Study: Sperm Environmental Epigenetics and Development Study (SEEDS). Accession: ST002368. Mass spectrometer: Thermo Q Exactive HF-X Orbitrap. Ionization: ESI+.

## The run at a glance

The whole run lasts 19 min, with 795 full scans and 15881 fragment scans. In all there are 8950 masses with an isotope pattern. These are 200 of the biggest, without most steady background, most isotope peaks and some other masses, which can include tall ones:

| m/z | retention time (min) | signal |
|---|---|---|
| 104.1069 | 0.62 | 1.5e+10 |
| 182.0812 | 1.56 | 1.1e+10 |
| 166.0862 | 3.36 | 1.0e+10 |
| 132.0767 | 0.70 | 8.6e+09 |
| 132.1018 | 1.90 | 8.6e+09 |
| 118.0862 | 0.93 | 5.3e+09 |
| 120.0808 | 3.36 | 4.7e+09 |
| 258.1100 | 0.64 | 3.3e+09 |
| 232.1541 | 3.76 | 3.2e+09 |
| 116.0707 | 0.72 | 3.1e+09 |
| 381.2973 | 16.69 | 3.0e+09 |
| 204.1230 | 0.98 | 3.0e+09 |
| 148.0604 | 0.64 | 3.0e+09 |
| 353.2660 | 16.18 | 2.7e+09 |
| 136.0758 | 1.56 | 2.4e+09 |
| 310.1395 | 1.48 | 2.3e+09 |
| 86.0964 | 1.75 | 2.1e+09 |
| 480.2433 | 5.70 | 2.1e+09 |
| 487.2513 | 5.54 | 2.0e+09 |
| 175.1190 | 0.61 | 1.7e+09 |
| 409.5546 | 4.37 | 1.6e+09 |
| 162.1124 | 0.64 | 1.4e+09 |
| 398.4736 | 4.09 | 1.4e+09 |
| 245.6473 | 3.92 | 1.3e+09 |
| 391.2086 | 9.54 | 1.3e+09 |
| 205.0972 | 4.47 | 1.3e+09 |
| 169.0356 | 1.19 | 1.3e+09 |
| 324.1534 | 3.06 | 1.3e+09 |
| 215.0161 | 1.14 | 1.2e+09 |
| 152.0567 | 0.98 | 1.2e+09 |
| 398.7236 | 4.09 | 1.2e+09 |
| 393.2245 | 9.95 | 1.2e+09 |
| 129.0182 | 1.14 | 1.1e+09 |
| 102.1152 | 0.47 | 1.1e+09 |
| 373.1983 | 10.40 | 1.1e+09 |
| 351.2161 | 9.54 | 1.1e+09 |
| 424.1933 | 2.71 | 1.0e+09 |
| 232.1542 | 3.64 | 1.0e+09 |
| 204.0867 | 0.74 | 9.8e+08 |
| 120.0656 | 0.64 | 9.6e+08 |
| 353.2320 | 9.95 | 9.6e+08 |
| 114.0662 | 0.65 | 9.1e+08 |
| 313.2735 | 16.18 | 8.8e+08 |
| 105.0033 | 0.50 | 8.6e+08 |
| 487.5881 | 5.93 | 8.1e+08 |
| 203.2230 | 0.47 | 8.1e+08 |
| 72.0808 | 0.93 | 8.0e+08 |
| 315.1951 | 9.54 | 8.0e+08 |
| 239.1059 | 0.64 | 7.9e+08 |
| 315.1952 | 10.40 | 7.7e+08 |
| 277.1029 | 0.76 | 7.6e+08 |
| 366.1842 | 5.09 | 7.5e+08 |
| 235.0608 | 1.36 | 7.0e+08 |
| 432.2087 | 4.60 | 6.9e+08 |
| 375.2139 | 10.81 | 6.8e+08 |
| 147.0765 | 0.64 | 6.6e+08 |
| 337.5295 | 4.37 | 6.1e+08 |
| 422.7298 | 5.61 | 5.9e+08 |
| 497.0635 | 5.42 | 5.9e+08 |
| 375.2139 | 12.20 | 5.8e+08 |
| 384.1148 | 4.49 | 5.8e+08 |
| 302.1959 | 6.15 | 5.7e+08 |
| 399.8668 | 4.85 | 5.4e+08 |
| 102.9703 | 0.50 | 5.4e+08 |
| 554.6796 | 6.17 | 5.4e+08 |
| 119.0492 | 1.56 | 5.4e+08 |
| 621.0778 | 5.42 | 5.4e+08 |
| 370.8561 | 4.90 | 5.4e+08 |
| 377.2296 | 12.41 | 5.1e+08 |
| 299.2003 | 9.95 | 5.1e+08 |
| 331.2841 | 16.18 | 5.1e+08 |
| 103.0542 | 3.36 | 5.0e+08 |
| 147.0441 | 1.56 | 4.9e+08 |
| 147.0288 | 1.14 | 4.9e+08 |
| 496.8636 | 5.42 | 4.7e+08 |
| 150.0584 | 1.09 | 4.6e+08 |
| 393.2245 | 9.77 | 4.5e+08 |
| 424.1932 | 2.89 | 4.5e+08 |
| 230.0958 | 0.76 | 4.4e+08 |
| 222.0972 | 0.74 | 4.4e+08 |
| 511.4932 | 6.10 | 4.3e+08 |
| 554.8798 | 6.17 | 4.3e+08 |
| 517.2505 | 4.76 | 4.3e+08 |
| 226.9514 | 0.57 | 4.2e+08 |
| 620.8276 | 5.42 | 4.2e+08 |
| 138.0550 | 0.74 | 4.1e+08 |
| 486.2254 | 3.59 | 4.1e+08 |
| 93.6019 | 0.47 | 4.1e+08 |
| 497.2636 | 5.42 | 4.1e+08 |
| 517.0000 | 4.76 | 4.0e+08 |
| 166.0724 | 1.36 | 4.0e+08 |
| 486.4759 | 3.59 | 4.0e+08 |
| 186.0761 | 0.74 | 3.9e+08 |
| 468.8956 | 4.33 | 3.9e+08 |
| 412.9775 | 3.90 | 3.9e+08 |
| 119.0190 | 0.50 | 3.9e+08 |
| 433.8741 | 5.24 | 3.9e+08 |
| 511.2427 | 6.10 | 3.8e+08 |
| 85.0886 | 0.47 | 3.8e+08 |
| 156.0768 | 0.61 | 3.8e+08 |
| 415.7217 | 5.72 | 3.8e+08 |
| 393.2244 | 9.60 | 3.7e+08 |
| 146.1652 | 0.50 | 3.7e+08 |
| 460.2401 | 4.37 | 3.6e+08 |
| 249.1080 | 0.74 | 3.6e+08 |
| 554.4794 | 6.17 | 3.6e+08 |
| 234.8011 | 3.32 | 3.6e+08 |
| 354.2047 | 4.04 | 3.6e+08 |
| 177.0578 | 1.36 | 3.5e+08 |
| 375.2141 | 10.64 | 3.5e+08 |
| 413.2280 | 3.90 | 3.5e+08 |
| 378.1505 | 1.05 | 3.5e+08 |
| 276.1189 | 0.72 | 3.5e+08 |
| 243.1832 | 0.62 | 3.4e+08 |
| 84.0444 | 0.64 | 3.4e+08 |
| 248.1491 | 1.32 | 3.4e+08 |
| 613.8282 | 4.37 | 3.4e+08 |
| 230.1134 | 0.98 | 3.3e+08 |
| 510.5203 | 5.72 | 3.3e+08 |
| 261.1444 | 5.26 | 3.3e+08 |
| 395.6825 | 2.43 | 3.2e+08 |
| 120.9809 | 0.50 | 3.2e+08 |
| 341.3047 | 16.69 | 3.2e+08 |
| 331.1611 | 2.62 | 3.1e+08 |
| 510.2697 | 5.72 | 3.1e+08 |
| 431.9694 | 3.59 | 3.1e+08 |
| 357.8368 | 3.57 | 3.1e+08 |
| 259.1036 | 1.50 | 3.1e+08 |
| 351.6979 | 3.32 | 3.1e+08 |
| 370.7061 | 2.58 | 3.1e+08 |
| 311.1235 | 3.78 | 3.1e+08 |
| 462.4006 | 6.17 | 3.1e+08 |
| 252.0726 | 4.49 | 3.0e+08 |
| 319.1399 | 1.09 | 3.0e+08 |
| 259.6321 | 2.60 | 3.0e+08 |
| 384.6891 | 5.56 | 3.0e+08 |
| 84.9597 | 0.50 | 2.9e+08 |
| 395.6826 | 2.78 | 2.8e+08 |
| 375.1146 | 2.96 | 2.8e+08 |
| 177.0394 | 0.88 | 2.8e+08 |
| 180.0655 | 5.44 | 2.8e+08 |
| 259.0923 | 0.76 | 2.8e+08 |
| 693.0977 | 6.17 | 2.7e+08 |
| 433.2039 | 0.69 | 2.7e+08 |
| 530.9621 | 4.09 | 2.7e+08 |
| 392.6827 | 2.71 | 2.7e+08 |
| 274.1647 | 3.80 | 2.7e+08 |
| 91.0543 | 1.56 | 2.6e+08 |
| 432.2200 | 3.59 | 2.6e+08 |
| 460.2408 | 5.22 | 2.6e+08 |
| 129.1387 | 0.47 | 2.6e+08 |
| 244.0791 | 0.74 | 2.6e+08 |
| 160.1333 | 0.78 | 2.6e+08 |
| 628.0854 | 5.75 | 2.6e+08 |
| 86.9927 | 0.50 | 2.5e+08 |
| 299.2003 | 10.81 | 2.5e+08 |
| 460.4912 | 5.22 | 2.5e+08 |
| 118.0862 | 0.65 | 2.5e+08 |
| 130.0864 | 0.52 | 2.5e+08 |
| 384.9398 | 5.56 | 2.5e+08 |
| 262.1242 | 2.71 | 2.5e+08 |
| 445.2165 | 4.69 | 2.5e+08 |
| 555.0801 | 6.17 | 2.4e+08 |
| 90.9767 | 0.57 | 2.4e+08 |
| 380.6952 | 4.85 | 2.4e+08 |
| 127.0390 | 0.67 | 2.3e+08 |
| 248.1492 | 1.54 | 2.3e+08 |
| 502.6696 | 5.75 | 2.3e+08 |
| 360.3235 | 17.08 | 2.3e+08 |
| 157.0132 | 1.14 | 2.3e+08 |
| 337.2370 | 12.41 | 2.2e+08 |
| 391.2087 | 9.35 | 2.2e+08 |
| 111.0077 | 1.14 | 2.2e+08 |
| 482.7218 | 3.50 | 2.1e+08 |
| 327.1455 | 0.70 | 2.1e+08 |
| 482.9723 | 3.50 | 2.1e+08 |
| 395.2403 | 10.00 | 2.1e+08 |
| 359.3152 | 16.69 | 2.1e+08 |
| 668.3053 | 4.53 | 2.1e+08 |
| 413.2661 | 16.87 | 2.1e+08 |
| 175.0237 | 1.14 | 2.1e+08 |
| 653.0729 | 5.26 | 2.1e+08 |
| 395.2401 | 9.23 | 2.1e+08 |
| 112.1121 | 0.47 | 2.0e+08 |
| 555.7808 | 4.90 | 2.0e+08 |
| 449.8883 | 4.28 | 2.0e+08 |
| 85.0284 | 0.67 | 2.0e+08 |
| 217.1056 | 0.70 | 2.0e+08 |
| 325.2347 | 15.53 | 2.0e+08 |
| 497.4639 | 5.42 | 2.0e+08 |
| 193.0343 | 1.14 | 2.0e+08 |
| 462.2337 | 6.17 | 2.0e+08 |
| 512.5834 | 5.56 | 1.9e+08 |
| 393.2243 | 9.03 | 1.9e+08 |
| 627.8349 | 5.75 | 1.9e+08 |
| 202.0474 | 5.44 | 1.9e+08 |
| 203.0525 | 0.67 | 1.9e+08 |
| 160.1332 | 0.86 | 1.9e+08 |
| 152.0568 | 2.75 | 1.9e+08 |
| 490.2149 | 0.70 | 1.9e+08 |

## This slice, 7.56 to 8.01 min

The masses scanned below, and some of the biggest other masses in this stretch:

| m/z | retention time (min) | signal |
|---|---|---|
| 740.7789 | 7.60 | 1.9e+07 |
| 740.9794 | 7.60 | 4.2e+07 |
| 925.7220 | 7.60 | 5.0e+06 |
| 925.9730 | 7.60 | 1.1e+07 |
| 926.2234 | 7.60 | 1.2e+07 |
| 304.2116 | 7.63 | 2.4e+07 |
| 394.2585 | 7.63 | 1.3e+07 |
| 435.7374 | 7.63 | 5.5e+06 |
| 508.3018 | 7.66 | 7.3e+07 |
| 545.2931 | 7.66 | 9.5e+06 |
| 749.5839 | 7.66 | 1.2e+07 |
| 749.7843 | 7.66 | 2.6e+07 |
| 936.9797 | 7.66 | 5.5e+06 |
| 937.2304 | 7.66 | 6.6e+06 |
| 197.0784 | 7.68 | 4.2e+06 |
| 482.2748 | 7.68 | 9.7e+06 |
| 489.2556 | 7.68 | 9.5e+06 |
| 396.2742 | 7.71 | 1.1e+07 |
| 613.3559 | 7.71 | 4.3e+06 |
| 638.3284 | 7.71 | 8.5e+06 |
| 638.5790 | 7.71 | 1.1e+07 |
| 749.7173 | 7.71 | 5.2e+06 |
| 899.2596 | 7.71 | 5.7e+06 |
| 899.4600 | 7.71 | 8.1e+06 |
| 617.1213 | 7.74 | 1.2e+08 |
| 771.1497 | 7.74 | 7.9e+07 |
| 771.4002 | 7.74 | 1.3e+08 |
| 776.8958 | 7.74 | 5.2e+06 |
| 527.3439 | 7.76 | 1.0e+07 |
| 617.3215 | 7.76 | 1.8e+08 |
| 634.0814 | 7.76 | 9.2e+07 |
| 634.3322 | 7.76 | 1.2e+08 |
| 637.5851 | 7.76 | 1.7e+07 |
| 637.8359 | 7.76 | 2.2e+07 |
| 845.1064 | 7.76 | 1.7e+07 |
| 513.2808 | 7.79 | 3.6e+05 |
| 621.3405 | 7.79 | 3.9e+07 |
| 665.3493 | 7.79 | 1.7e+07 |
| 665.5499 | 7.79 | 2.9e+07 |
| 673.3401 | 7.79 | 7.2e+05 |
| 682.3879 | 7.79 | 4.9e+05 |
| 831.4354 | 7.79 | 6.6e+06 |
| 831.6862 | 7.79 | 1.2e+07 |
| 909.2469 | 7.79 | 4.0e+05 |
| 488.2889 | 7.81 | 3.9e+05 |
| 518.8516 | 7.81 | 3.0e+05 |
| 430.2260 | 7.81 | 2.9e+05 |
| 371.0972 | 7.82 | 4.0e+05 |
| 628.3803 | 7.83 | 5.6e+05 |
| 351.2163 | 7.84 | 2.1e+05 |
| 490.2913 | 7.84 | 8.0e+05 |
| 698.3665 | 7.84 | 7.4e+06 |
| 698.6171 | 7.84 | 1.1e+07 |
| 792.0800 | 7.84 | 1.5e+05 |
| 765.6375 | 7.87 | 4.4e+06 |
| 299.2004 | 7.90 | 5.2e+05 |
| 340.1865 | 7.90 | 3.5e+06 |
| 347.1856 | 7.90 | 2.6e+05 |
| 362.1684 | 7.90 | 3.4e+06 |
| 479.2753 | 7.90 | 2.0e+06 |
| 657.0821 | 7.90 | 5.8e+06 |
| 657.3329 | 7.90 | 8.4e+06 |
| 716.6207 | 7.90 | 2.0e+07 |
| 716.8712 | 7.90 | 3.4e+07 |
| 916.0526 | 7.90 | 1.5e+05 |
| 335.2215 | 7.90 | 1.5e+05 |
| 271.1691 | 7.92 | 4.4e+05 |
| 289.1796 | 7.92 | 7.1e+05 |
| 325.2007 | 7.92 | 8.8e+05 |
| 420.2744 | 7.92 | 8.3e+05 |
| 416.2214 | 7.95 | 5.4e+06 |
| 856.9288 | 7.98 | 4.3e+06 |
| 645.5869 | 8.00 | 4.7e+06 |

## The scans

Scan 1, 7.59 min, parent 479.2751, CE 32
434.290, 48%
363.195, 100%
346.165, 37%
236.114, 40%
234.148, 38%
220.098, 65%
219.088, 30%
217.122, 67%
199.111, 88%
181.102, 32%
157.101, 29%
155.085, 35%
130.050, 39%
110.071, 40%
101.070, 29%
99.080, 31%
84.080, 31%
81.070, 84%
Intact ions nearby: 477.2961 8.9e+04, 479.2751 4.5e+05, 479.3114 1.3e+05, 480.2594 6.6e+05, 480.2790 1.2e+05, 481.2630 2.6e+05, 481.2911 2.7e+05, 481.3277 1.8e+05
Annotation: Small ions: 157.101 C12H13+, 130.050 C5H8NO3+, 110.071 C5H8N3+, 99.080 C6H11O+, 84.080 C5H10N+, 81.070 C6H9+. Commonly read as 110.071 (histidine immonium), 84.080 (lysine or pipecolate immonium), though other structures fit. Formula: undetermined. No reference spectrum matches.

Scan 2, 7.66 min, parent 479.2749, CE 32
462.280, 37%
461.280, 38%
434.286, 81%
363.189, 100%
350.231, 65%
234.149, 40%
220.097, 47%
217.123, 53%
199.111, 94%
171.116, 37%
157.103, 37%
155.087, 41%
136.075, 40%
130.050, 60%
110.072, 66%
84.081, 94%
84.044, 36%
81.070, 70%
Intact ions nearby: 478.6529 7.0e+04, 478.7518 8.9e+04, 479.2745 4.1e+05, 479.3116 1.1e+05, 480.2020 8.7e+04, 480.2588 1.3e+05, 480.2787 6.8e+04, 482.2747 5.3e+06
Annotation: Mass differences fit C5H7NO3 to 350.231. Small ions: 171.116 C13H15+, 130.050 C5H8NO3+, 110.072 C5H8N3+, 84.081 C5H10N+, 84.044 C4H6NO+, 81.070 C6H9+. Commonly read as 110.072 (histidine immonium), 84.081 (lysine or pipecolate immonium), 84.044 (glutamate or glutamine fragment), though other structures fit. Formula: undetermined. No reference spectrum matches.

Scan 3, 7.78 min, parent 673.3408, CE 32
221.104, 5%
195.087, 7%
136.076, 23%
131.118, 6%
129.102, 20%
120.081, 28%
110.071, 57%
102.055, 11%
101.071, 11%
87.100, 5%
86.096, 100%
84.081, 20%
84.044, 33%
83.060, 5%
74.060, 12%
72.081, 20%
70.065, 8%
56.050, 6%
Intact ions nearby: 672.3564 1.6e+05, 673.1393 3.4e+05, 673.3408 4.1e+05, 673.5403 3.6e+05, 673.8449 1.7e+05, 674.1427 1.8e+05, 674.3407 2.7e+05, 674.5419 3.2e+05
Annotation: Small ions: 136.076 C8H10NO+, 131.118 C6H15N2O+, 129.102 C6H13N2O+, 120.081 C8H10N+, 110.071 C5H8N3+, 102.055 C4H8NO2+, 101.071 C4H9N2O+, 86.096 C5H12N+, 84.081 C5H10N+, 84.044 C4H6NO+, 74.060 C3H8NO+, 72.081 C4H10N+, 70.065 C4H8N+, 56.050 C3H6N+. Commonly read as 136.076 (tyrosine immonium), 120.081 (phenylalanine immonium), 110.071 (histidine immonium), though other structures fit. Formula: undetermined. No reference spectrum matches. The spectrum may be mixed.

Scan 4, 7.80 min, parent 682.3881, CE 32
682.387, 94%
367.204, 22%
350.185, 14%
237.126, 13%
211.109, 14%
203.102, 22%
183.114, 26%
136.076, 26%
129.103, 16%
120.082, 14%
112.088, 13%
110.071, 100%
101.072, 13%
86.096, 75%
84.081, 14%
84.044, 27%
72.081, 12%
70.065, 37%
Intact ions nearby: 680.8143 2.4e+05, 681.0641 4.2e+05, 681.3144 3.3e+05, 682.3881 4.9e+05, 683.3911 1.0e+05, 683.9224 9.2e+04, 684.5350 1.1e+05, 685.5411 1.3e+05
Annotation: C30H52N9O9+; most likely C30H51N9O9 as [M+H]+. No structure assigned. (p = 0.92). Likely class: Polypeptides.
Assigned peaks:
  70.065 = C4H8N+
  72.081 = C4H10N+
  84.044 = C4H6NO+
  84.081 = C5H10N+
  86.096 = C5H12N+
  101.072 = C4H9N2O+
  110.071 = C5H8N3+
  112.088 = C5H10N3+
  120.082 = C8H10N+
  129.103 = C6H13N2O+
  136.076 = C8H10NO+
  183.114 = C9H15N2O2+
  237.126 = C15H15N3+•
  350.185 = C17H20N9+
  367.204 = C11H27N8O6+
  682.387 = precursor
Possible structures for C30H51N9O9 [M+H]+ (probability):
  CCC(C)C(NC(=O)C(CCCNC(=N)N)NC(=O)C(NC(=O)C1CCC(=O)N1)C(C)C)C(=O)N1CCCC1C(=O)NC(CO)C(=O)O (in silico) 0.13
  something else 0.87

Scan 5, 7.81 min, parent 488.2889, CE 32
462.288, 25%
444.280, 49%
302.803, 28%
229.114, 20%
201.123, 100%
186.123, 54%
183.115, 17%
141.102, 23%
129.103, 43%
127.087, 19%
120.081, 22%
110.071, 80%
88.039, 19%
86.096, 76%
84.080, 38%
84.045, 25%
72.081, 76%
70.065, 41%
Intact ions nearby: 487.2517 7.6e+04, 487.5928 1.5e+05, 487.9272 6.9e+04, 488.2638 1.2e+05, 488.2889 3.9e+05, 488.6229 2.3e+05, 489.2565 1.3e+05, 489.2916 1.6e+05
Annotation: Small ions: 127.087 C6H11N2O+, 120.081 C8H10N+, 110.071 C5H8N3+, 88.039 C3H6NO2+, 86.096 C5H12N+, 84.080 C5H10N+, 84.045 C4H6NO+, 72.081 C4H10N+, 70.065 C4H8N+. Commonly read as 120.081 (phenylalanine immonium), 110.071 (histidine immonium), 86.096 (leucine or isoleucine immonium), though other structures fit. Formula: undetermined. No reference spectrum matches. The spectrum may be mixed.

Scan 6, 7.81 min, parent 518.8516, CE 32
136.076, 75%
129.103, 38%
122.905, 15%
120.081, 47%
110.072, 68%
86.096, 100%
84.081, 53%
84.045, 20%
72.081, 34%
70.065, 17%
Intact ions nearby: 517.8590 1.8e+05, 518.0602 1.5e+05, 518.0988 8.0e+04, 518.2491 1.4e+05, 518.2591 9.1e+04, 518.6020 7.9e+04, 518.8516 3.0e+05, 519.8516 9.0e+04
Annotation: Small ions: 129.103 C6H13N2O+, 120.081 C8H10N+, 110.072 C5H8N3+, 86.096 C5H12N+, 84.081 C5H10N+, 84.045 C4H6NO+, 72.081 C4H10N+, 70.065 C4H8N+. Commonly read as 120.081 (phenylalanine immonium), 110.072 (histidine immonium), 86.096 (leucine or isoleucine immonium), though other structures fit. Formula: undetermined. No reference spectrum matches. The spectrum may be mixed.

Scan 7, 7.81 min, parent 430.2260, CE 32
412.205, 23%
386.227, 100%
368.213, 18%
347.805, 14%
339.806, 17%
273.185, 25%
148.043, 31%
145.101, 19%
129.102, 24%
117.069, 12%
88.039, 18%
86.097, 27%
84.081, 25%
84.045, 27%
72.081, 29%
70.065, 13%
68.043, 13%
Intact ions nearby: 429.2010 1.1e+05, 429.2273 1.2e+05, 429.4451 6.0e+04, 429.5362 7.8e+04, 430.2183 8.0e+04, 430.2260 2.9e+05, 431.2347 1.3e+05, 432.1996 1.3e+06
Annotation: Small ions: 145.101 C11H13+, 129.102 C6H13N2O+, 88.039 C3H6NO2+, 86.097 C5H12N+, 84.081 C5H10N+, 84.045 C4H6NO+, 72.081 C4H10N+, 70.065 C4H8N+. Commonly read as 86.097 (leucine or isoleucine immonium), 84.081 (lysine or pipecolate immonium), 84.045 (glutamate or glutamine fragment), though other structures fit. Formula: undetermined. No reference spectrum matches.

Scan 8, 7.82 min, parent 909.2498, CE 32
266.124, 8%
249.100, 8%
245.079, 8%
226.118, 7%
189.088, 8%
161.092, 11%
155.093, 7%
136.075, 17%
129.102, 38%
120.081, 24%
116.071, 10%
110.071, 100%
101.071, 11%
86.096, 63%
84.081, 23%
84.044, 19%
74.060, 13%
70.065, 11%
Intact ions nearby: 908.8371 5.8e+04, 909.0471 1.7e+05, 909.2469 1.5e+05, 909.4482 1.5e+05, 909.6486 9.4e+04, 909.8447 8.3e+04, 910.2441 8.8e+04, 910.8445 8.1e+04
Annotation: Small ions: 161.092 C6H13N2O3+, 155.093 C6H11N4O+, 129.102 C6H13N2O+, 120.081 C8H10N+, 116.071 C5H10NO2+, 110.071 C5H8N3+, 101.071 C4H9N2O+, 86.096 C5H12N+, 84.081 C5H10N+, 84.044 C4H6NO+, 74.060 C3H8NO+, 70.065 C4H8N+. Commonly read as 120.081 (phenylalanine immonium), 110.071 (histidine immonium), 86.096 (leucine or isoleucine immonium), though other structures fit. Formula: undetermined. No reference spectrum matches. The spectrum may be mixed.

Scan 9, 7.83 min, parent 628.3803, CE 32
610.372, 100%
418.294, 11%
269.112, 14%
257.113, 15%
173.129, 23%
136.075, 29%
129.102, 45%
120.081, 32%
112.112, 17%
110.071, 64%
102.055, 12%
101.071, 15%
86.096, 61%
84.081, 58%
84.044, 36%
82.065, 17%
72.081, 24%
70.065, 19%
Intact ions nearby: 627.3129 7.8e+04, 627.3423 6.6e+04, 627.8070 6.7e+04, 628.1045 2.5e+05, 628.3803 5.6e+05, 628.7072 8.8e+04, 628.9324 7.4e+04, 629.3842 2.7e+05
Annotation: Formula candidates: C31H54N3O10+ 0.93. The first would be C31H53N3O10 as [M+H]+. If C31H54N3O10+: peaks explained: 610.372 C31H52N3O9+, 418.294 C25H40NO4+, 257.113 C11H17N2O5+, 173.129 C8H17N2O2+, 136.075 C8H10NO+, 129.102 C6H13N2O+, 120.081 C8H10N+, 112.112 C7H14N+, 110.071 C5H8N3+, 102.055 C4H8NO2+, 101.071 C4H9N2O+, 86.096 C5H12N+, 84.081 C5H10N+, 84.044 C4H6NO+, 82.065 C5H8N+, 72.081 C4H10N+, 70.065 C4H8N+. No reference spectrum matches. The spectrum may be mixed.

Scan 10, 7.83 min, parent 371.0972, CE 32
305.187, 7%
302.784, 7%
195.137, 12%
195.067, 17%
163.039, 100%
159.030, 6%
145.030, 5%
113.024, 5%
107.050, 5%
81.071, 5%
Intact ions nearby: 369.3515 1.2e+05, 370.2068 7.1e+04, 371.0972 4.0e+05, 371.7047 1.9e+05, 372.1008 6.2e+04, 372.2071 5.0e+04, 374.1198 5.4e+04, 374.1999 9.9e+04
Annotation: The ion is C16H19O10+. (p = 0.92).
Assigned peaks:
  81.071 = C6H9+
  107.050 = C7H7O+
  163.039 = C9H7O3+
Possible structures for C16H18O10 [M+H]+ (probability):
  O=C(C=Cc1ccc(O)c(O)c1)OC1CC(O)(C(=O)O)C(O)C(O)C1O 0.12
  something else 0.88

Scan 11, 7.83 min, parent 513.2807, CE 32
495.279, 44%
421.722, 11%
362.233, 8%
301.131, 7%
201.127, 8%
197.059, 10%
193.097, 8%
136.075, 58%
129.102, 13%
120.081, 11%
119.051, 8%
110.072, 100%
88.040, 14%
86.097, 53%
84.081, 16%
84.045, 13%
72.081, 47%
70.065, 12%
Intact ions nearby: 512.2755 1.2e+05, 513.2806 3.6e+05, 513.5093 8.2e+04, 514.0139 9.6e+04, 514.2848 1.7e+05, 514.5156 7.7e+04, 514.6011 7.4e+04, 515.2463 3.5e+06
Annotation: Small ions: 129.102 C6H13N2O+, 120.081 C8H10N+, 88.040 C3H6NO2+, 86.097 C5H12N+, 84.081 C5H10N+, 84.045 C4H6NO+, 72.081 C4H10N+, 70.065 C4H8N+. Commonly read as 86.097 (leucine or isoleucine immonium), 84.081 (lysine or pipecolate immonium), though other structures fit. Formula: undetermined. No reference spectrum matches.

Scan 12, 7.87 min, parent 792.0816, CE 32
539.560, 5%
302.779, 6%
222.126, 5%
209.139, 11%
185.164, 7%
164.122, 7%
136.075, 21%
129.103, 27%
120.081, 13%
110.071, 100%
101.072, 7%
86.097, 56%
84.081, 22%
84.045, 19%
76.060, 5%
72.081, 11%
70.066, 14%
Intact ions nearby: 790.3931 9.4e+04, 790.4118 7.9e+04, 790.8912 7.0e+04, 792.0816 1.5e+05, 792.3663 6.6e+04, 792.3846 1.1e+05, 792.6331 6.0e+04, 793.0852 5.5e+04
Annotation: Small ions: 129.103 C6H13N2O+, 120.081 C8H10N+, 110.071 C5H8N3+, 86.097 C5H12N+, 84.081 C5H10N+, 84.045 C4H6NO+, 72.081 C4H10N+, 70.066 C4H8N+. Commonly read as 110.071 (histidine immonium), 86.097 (leucine or isoleucine immonium), 84.081 (lysine or pipecolate immonium), though other structures fit. Formula: undetermined. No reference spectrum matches. The spectrum may be mixed.

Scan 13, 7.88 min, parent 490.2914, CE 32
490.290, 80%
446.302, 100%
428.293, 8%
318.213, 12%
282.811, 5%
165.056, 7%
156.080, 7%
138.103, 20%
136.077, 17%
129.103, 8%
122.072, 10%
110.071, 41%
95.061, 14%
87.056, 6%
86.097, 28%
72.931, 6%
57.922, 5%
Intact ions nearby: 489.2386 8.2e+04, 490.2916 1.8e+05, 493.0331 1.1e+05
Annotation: The ion is C26H40N3O6+. Another ion of the same compound would help confirm this. (p = 0.94).
Assigned peaks:
  86.097 = C5H12N+
  87.056 = C3H7N2O+
  95.061 = C5H7N2+
  110.071 = C5H8N3+
  129.103 = C6H13N2O+
  136.077 = C8H10NO+
  138.103 = C7H12N3+
  446.302 = C25H40N3O4+ (CO2 lost)
  490.290 = precursor

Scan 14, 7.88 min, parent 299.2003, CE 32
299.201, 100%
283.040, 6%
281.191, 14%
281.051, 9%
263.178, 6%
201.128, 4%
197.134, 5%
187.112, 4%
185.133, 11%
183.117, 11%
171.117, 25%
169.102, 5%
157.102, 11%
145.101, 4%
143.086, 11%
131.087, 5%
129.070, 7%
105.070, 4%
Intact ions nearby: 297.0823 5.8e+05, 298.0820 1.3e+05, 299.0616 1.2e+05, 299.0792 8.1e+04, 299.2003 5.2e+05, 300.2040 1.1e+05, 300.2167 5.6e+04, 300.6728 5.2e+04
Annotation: The ion is C20H27O2+. (p = 1.00).
Assigned peaks:
  105.070 = C8H9+
  129.070 = C10H9+
  143.086 = C11H11+
  145.101 = C11H13+
  157.102 = C12H13+
  169.102 = C13H13+
  171.117 = C13H15+
  183.117 = C14H15+
  185.133 = C14H17+
  187.112 = C13H15O+
  201.128 = C14H17O+ (C6H10O lost)
  299.201 = precursor

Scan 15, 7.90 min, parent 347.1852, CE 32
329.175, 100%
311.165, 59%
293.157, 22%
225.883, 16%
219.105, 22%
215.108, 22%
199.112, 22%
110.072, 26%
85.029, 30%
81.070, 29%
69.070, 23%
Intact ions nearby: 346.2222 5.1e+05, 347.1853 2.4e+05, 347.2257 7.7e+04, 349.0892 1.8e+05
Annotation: The ion is C20H27O5+. (p = 0.99).
Assigned peaks:
  69.070 = C5H9+
  81.070 = C6H9+
  85.029 = C4H5O2+
  199.112 = C14H15O+
  311.165 = C20H23O3+ (2 H2O lost)
  329.175 = C20H25O4+ (H2O lost)

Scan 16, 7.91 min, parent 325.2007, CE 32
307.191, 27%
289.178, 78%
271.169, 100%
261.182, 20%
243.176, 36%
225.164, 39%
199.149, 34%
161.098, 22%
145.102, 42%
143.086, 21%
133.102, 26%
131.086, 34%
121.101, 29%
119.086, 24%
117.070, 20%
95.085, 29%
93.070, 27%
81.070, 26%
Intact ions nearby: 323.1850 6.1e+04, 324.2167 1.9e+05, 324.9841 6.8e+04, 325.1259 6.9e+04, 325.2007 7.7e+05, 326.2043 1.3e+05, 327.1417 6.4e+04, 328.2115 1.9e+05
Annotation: The ion is C18H29O5+. (p = 1.00).
Assigned peaks:
  81.070 = C6H9+
  93.070 = C7H9+
  95.085 = C7H11+
  117.070 = C9H9+
  119.086 = C9H11+
  121.101 = C9H13+
  131.086 = C10H11+
  133.102 = C10H13+
  143.086 = C11H11+
  145.102 = C11H13+
  199.149 = C15H19+
  225.164 = C17H21+
  271.169 = C18H23O2+ (3 H2O lost)
  307.191 = C18H27O4+ (H2O lost)

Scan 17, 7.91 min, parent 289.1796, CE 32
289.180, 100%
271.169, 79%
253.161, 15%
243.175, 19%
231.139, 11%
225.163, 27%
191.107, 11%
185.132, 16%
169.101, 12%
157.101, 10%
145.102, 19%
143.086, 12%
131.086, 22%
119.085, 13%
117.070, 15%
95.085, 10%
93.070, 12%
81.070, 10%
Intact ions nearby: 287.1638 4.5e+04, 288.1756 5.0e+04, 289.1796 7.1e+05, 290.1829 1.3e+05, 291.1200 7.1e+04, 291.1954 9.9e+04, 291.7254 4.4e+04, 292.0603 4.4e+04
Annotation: The ion is C18H25O3+. (p = 0.99).
Assigned peaks:
  81.070 = C6H9+
  93.070 = C7H9+
  95.085 = C7H11+
  117.070 = C9H9+
  119.085 = C9H11+
  131.086 = C10H11+
  143.086 = C11H11+
  145.102 = C11H13+
  157.101 = C12H13+
  169.101 = C13H13+
  185.132 = C14H17+
  191.107 = C12H15O2+ (C6H10O lost)
  231.139 = C15H19O2+ (C3H6O lost)
  243.175 = C17H23O+ (CH2O2 lost)
  271.169 = C18H23O2+ (H2O lost)
  289.180 = precursor

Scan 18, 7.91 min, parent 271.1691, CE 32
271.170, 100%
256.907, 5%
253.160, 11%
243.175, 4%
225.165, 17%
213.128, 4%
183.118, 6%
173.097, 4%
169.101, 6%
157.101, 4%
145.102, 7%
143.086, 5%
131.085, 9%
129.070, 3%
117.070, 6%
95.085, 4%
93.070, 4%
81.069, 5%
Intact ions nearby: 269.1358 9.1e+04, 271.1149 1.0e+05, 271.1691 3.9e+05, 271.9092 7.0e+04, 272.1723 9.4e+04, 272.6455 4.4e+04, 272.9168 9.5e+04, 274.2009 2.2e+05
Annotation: Comes out with scan 16, whose fragments include this mass, so it may be a piece formed before the scan. From this scan alone: The ion is C18H23O2+. (p = 0.99).
Assigned peaks:
  81.069 = C6H9+
  93.070 = C7H9+
  95.085 = C7H11+
  117.070 = C9H9+
  129.070 = C10H9+
  131.085 = C10H11+
  143.086 = C11H11+
  145.102 = C11H13+
  157.101 = C12H13+
  169.101 = C13H13+
  173.097 = C12H13O+ (C6H10O lost)
  213.128 = C15H17O+ (C3H6O lost)
  225.165 = C17H21+ (CH2O2 lost)
  243.175 = C17H23O+ (CO lost)
  253.160 = C18H21O+ (H2O lost)
  271.170 = precursor

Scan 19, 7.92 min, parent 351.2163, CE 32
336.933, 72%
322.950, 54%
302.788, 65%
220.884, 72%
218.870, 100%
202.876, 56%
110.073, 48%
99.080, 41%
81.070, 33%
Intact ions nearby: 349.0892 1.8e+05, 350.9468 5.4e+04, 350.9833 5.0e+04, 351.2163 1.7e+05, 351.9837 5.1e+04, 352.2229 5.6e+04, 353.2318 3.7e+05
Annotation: Best ion formula, uncertain: C20H31O5+. Much of the strong signal is not assigned to this ion.

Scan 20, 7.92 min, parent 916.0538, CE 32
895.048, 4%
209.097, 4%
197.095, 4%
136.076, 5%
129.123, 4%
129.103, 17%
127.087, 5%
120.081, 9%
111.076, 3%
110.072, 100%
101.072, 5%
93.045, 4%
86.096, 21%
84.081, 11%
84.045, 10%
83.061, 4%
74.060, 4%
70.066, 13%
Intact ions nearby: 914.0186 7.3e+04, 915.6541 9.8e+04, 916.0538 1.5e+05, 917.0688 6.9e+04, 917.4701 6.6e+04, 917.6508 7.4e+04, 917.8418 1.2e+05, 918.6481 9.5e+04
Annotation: Small ions: 127.087 C6H11N2O+, 120.081 C8H10N+, 110.072 C5H8N3+, 86.096 C5H12N+, 84.081 C5H10N+, 84.045 C4H6NO+, 70.066 C4H8N+. Commonly read as 110.072 (histidine immonium), 86.096 (leucine or isoleucine immonium), though other structures fit. Formula: undetermined. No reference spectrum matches.

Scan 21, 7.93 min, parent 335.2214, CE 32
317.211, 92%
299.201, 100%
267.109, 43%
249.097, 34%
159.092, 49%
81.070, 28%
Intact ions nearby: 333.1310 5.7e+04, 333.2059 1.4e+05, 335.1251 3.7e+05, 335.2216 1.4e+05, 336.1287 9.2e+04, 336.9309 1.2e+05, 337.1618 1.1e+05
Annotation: The ion is C20H31O4+. (p = 0.99).
Assigned peaks:
  81.070 = C6H9+
  299.201 = C20H27O2+ (2 H2O lost)
  317.211 = C20H29O3+ (H2O lost)

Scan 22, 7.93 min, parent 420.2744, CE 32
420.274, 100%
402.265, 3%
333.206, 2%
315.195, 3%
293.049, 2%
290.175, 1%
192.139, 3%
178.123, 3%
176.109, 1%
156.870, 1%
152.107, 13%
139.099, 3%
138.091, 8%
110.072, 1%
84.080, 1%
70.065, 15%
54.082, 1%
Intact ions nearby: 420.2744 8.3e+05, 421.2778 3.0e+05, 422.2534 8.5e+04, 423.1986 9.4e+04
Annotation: Best ion formula, uncertain: C24H38NO5+. (p = 0.83).
Assigned peaks:
  70.065 = C4H8N+
  84.080 = C5H10N+
  138.091 = C8H12NO+
  152.107 = C9H14NO+
  178.123 = C11H16NO+
  192.139 = C12H18NO+
  290.175 = C17H24NO3+
  315.195 = C20H27O3+
  333.206 = C20H29O4+ (C4H9NO lost)
  402.265 = C24H36NO4+ (H2O lost)
  420.274 = precursor

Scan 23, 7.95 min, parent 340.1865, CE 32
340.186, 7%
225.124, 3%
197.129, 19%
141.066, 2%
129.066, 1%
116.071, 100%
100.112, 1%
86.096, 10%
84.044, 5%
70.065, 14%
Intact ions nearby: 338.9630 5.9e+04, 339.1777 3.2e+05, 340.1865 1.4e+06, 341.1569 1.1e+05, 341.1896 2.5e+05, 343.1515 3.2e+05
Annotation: [M+H]+ of C16H25N3O5; a weak lead is CCC(C)C(NC(=O)C1CCC(=O)N1)C(=O)N1CCCC1C(=O)O or something close to it. (p = 0.60).
Assigned peaks:
  70.065 = C4H8N+
  84.044 = C4H6NO+
  86.096 = C5H12N+
  116.071 = C5H10NO2+
  197.129 = C10H17N2O2+
  340.186 = precursor

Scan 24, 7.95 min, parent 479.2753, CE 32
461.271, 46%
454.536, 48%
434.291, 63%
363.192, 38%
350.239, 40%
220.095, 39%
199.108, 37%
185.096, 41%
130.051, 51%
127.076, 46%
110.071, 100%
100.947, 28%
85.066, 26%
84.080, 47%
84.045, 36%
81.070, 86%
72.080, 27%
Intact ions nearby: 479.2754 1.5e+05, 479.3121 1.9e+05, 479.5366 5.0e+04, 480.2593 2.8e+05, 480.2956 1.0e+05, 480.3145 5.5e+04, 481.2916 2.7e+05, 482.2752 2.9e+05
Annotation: Best ion formula, uncertain: C25H39N2O7+. Another ion of the same compound would help confirm this. (p = 0.70) The spectrum may be mixed.
Assigned peaks:
  72.080 = C4H10N+
  81.070 = C6H9+
  84.045 = C4H6NO+
  84.080 = C5H10N+
  85.066 = C5H9O+
  127.076 = C7H11O2+
  130.051 = C5H8NO3+
  185.096 = C13H13O+
  199.108 = C9H15N2O3+
  363.192 = C19H27N2O5+

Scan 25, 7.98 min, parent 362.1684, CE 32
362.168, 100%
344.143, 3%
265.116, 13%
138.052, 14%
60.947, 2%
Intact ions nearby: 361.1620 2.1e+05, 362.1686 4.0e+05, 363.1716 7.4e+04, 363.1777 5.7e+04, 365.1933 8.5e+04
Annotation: Comes out with scan 23, and the two masses fit one molecule, C16H25N3O5, as [M+H]+ there and [M+Na]+ here. That would make the ion C16H25N3NaO5+.
Assigned peaks:
  138.052 = C5H9NNaO2+
  265.116 = C11H18N2NaO4+ (C5H7NO lost)
  362.168 = precursor

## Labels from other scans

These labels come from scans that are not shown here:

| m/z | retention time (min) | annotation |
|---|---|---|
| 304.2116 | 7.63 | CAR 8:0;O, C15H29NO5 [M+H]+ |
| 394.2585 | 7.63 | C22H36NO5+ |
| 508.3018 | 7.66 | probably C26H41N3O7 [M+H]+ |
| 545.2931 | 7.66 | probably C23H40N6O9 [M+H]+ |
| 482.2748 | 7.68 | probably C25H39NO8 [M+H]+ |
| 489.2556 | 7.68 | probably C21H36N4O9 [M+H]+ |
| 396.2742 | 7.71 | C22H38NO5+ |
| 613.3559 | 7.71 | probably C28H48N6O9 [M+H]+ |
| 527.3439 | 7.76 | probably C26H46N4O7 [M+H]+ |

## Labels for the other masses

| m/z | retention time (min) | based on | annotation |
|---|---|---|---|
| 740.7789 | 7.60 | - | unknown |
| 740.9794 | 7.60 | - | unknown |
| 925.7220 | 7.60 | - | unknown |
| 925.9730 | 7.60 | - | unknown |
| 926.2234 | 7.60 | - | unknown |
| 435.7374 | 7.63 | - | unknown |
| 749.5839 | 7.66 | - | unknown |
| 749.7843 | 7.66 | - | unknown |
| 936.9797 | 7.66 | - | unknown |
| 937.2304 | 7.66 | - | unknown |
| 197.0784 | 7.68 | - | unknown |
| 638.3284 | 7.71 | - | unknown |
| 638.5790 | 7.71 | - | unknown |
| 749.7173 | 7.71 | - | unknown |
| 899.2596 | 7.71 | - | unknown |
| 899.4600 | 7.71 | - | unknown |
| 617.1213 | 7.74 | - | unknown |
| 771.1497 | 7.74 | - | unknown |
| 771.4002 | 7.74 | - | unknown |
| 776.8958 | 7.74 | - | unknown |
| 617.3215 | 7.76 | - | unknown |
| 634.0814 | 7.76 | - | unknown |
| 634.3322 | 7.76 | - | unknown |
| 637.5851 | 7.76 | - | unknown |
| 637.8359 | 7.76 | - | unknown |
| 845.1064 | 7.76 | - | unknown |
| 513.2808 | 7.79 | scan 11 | unknown |
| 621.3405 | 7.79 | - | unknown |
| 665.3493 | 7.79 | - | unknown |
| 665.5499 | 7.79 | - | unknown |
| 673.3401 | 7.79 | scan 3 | unknown |
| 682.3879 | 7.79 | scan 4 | probably C30H51N9O9 [M+H]+ |
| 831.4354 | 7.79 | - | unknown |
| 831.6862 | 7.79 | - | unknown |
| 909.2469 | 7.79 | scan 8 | unknown |
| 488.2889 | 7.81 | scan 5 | unknown |
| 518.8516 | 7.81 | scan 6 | unknown |
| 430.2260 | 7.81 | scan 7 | unknown |
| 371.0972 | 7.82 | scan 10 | C16H19O10+ |
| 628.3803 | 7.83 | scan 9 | unknown |
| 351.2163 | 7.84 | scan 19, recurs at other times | tentatively C20H31O5+ (the spectrum may be mixed) (perhaps background, or a peak's tail) |
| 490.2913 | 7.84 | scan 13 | probably C26H40N3O6+ |
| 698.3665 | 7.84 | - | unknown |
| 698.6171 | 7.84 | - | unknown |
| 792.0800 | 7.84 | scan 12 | unknown |
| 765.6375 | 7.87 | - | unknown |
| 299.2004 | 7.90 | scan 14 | C20H27O2+ |
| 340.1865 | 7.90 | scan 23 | tentatively CCC(C)C(NC(=O)C1CCC(=O)N1)C(=O)N1CCCC1C(=O)O or an isomer, C16H25N3O5 [M+H]+ |
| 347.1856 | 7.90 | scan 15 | C20H27O5+ |
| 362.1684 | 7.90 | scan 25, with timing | probably [M+Na]+ of the molecule that gives 340.1865 (tentatively CCC(C)C(NC(=O)C1CCC(=O)N1)C(=O)N1CCCC1C(=O)O or an isomer) |
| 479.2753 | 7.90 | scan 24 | tentatively C25H39N2O7+ (the spectrum may be mixed) |
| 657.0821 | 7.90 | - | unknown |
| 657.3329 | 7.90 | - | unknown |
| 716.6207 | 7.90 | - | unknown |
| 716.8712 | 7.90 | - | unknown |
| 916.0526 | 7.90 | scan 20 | unknown |
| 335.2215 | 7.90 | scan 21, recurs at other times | C20H31O4+ (perhaps background, or a peak's tail) |
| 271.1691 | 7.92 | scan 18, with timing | C18H23O2+, probably an in-source fragment of the molecule that gives 325.2007 (C18H29O5+) |
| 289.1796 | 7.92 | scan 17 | C18H25O3+ |
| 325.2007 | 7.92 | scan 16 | C18H29O5+ |
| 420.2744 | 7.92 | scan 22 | tentatively C24H38NO5+ |
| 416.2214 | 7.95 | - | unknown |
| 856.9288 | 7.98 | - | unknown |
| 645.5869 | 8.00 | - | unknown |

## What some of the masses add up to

- At 7.90 min, 2 masses probably come from one molecule, tentatively CCC(C)C(NC(=O)C1CCC(=O)N1)C(=O)N1CCCC1C(=O)O or an isomer (C16H25N3O5): 340.1865 [M+H]+ and 362.1684 [M+Na]+.